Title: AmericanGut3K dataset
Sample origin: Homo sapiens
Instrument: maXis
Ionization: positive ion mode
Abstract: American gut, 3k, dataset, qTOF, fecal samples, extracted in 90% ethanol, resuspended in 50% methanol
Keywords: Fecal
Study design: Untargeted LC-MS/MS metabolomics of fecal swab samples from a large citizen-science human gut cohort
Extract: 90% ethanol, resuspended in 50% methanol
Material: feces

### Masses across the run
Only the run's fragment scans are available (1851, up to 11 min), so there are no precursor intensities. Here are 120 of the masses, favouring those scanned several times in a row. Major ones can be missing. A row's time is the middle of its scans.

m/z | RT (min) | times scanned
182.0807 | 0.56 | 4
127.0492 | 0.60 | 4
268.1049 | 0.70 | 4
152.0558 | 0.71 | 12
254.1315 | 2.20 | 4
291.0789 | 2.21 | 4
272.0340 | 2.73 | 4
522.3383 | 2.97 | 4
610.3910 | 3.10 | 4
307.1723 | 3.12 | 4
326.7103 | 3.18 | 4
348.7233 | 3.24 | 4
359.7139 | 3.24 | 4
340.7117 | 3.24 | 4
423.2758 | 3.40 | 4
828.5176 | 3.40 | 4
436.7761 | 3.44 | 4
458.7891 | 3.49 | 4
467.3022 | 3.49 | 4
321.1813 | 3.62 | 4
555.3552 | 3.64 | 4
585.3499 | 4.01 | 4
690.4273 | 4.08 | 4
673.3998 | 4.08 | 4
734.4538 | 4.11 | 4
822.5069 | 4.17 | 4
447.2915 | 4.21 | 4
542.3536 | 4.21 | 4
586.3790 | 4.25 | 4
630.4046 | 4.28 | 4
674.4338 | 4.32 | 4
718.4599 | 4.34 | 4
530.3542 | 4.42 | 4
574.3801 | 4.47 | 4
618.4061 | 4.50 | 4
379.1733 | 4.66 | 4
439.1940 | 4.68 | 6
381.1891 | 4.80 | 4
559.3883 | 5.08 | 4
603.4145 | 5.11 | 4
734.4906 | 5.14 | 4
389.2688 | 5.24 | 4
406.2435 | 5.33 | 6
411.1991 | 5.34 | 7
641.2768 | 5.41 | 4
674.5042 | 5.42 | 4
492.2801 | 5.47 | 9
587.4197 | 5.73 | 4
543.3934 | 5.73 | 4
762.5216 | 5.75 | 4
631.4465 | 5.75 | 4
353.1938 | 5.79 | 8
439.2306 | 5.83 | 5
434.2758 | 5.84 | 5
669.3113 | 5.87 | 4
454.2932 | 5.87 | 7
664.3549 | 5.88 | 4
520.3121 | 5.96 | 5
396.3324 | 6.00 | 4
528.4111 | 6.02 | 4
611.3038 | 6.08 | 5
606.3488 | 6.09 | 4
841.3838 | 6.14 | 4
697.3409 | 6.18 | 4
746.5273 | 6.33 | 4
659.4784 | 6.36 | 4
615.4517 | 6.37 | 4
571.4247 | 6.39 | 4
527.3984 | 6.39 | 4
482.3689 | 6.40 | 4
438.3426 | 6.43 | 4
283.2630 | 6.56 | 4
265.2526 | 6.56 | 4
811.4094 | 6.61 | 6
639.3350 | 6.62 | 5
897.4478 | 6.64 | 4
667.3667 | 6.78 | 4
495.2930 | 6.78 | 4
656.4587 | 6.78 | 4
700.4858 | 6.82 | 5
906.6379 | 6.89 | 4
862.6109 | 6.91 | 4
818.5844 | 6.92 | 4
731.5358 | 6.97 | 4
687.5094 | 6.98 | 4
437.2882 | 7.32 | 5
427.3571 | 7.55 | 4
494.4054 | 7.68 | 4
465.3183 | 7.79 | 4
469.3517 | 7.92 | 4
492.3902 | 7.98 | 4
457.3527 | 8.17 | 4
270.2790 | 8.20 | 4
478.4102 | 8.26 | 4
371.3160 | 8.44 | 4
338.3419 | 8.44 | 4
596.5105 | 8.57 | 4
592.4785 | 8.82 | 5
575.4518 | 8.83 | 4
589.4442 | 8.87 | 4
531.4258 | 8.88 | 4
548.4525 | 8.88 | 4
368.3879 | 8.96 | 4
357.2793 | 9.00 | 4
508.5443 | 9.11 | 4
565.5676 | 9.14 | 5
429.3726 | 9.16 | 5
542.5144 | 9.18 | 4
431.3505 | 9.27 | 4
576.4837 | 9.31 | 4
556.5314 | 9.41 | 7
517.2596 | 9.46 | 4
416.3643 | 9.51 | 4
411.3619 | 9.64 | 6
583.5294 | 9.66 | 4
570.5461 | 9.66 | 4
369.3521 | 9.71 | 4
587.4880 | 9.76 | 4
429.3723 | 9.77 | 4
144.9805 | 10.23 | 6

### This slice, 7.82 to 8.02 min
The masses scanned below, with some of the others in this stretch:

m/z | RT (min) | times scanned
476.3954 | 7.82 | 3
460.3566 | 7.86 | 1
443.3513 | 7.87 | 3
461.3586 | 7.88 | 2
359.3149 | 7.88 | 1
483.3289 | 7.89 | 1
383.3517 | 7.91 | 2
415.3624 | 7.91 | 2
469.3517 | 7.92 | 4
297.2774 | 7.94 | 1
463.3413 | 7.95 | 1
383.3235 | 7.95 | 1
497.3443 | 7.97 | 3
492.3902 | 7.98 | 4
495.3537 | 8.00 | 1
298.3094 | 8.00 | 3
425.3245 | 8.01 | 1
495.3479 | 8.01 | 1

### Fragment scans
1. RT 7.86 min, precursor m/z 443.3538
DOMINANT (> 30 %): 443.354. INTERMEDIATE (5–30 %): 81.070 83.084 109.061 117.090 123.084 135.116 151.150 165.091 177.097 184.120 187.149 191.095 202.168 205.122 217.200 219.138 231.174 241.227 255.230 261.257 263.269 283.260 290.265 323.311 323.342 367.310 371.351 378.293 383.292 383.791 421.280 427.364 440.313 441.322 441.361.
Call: Best ion formula, uncertain: C29H47O3+. A better scan would help confirm this.

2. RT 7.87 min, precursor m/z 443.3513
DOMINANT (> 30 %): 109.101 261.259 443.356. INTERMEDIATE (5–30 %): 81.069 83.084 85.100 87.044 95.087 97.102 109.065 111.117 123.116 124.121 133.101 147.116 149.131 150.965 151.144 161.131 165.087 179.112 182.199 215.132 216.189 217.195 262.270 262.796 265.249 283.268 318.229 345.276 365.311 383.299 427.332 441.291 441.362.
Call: Formula candidates: C29H47O3+, score 0.51. Assuming C29H47O3+: peaks explained: 261.259 C19H33+, 147.116 C11H15+, 109.101 C8H13+, 97.102 C7H13+, 85.100 C6H13+, 81.069 C6H9+. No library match.

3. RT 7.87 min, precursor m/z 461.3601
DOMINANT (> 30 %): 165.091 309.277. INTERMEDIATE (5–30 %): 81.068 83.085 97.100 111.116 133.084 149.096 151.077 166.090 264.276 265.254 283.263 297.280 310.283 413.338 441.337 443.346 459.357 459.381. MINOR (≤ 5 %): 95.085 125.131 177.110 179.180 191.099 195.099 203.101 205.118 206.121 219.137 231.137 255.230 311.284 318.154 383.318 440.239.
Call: C29H49O4+; most likely C29H48O4 as [M+H]+. No structure assigned. A better scan would help confirm this.
Chance of each structure for C29H48O4 [M+H]+: 13'-carboxy-alpha-tocopherol, Cc1c(C)c2c(c(C)c1O)CCC(C)(CCCC(C)CCCC(C)CCCC(C)C(=O)O)O2 15%; 2-(2-phenylmethoxyethoxy)ethyl (Z)-octadec-9-enoate, CCCCCCCCC=CCCCCCCCC(=O)OCCOCCOCc1ccccc1 14%; Cc1c(C)c2c(c(C)c1OCCCCC(=O)O)CCC(C)(CCCC(C)CCCC(C)C)O2 3%; none of these 68%

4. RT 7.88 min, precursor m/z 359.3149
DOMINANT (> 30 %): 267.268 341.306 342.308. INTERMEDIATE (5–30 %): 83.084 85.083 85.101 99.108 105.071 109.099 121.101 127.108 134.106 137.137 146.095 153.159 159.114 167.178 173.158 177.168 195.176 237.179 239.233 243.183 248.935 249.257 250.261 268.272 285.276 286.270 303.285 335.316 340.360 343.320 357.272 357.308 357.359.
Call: C21H43O4+; most likely C21H42O4 as [M+H]+. No structure assigned.

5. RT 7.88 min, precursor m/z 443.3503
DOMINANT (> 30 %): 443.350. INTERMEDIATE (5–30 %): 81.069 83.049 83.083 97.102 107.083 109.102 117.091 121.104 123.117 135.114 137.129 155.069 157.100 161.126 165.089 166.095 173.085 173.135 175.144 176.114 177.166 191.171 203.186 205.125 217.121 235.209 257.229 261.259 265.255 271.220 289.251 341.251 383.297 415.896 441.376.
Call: Assigned product ions: 123.117 C9H15+, 109.102 C8H13+, 97.102 C7H13+. Best ion formula, uncertain: C29H47O3+.

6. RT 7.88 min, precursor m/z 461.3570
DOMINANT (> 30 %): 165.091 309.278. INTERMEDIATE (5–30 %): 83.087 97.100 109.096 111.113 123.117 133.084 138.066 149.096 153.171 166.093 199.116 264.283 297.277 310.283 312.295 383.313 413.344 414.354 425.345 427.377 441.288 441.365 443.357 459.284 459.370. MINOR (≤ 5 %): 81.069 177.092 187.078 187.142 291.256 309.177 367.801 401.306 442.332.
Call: By mass alone: 123.117 C9H15+, 97.100 C7H13+. No confident formula. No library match.

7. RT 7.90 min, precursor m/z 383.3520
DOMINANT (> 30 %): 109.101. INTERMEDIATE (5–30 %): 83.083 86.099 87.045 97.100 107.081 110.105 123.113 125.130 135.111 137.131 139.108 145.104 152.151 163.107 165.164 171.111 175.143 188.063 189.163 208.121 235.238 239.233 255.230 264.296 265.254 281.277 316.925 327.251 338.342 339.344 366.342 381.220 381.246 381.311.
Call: Ion formula C24H47O3+; adduct and structure open.

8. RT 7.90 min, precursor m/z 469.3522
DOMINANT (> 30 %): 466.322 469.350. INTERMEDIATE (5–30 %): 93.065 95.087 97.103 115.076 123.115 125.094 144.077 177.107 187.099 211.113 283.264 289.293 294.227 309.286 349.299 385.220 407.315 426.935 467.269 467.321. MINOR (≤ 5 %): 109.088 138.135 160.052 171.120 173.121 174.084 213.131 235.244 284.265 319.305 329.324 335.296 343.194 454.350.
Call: Best ion formula, uncertain: C27H49O6+. A better scan would help confirm this.

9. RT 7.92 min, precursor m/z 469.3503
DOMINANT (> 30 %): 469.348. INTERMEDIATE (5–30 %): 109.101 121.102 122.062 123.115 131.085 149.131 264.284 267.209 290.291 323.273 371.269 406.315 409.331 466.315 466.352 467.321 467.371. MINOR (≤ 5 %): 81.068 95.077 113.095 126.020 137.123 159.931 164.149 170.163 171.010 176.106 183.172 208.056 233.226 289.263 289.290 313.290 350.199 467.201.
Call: By mass alone: 131.085 C10H11+, 121.102 C9H13+, 109.101 C8H13+. No confident formula. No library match.

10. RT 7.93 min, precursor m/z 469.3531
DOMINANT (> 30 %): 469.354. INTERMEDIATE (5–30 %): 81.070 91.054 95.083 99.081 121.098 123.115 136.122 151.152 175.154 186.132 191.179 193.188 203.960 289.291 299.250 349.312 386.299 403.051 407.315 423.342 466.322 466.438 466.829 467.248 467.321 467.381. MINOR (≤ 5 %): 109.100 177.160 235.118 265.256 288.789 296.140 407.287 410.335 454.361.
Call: Losses from the precursor: C6H12O6 to 289.291. By mass alone: 91.054 C7H7+, 81.070 C6H9+. No confident formula. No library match.

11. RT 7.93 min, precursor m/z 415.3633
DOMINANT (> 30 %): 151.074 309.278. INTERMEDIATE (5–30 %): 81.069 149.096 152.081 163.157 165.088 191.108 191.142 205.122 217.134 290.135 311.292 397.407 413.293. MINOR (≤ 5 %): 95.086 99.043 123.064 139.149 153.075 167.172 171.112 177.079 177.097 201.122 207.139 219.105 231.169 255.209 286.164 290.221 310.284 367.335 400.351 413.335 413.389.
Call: By mass alone: 152.081 C7H10N3O+, 149.096 C10H13O+. No confident formula. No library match.

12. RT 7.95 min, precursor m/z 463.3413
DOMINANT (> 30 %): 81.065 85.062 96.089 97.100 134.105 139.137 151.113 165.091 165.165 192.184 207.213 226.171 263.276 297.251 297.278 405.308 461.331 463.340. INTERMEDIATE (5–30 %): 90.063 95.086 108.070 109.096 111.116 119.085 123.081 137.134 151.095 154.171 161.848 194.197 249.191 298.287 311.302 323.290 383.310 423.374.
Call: Assigned product ions: 297.278 C19H37O2+, 165.091 C10H13O2+. Best ion formula, uncertain: C28H47O5+. Much of the strong signal is not assigned to this ion.

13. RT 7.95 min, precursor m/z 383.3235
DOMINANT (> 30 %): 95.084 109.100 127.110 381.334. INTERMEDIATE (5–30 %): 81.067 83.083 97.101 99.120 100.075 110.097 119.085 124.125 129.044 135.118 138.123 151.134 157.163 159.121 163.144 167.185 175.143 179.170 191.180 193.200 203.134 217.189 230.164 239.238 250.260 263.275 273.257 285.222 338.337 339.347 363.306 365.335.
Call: By mass alone: 129.044 C8H5N2+, 119.085 C9H11+, 110.097 C7H12N+, 97.101 C7H13+. No confident formula. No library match.

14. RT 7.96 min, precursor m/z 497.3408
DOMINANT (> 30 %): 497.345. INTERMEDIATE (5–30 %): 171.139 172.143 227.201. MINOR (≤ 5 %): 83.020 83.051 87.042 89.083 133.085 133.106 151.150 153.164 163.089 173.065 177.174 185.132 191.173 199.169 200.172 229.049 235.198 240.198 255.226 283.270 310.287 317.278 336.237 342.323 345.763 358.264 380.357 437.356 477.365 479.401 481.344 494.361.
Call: Losses from the precursor: C6H12O6 to 317.278. By mass alone: 171.139 C10H19O2+, 153.164 C11H21+. No confident formula. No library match.

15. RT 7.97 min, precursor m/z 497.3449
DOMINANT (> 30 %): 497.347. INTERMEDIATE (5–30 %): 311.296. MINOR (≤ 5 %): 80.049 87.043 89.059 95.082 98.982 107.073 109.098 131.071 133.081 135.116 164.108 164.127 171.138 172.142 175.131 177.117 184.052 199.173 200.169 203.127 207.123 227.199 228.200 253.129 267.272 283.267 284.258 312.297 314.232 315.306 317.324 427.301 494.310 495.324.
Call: Best ion formula, uncertain: C28H49O7+. A better scan would help confirm this.

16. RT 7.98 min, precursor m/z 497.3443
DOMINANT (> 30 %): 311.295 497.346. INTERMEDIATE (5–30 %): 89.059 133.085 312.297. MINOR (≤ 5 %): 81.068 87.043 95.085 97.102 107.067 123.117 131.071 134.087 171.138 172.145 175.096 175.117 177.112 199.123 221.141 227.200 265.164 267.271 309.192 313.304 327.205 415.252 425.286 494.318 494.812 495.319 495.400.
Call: Best ion formula, uncertain: C26H50NaO7+.

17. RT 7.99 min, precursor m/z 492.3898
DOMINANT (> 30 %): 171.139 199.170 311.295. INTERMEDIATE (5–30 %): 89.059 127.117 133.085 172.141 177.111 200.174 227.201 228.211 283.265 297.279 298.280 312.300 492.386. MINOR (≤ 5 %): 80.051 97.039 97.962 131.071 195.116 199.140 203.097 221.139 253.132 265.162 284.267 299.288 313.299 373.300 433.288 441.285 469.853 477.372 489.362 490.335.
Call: [M+NH4]+ of C26H50O7; probably 2-[2-[2-(2-octadecanoyloxyethoxy)ethoxy]ethoxy]acetic acid, CCCCCCCCCCCCCCCCCC(=O)OCCOCCOCCOCC(=O)O or a near isomer. A better scan would help confirm this.

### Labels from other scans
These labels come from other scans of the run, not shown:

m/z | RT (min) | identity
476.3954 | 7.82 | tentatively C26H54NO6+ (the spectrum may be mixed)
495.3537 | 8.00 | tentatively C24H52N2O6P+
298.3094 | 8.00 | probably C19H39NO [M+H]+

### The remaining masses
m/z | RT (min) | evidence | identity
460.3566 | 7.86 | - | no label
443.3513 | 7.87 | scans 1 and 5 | tentatively C29H47O3+
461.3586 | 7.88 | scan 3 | probably C29H48O4 [M+H]+
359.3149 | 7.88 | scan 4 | probably C21H42O4 [M+H]+
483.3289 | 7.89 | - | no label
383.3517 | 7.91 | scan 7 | probably C24H47O3+
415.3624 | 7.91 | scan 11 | no label
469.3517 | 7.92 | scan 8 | tentatively C27H49O6+
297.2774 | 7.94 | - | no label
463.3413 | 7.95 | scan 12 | tentatively C28H47O5+ (the spectrum may be mixed)
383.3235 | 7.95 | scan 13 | no label
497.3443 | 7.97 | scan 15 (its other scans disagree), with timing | tentatively C28H49O7+, though it may just be [M+Na]+ of the molecule that gives 492.3902 (C26H50O7), usually a lab contaminant
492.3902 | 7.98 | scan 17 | likely 2-[2-[2-(2-octadecanoyloxyethoxy)ethoxy]ethoxy]acetic acid or an isomer, C26H50O7 [M+NH4]+, usually a lab contaminant
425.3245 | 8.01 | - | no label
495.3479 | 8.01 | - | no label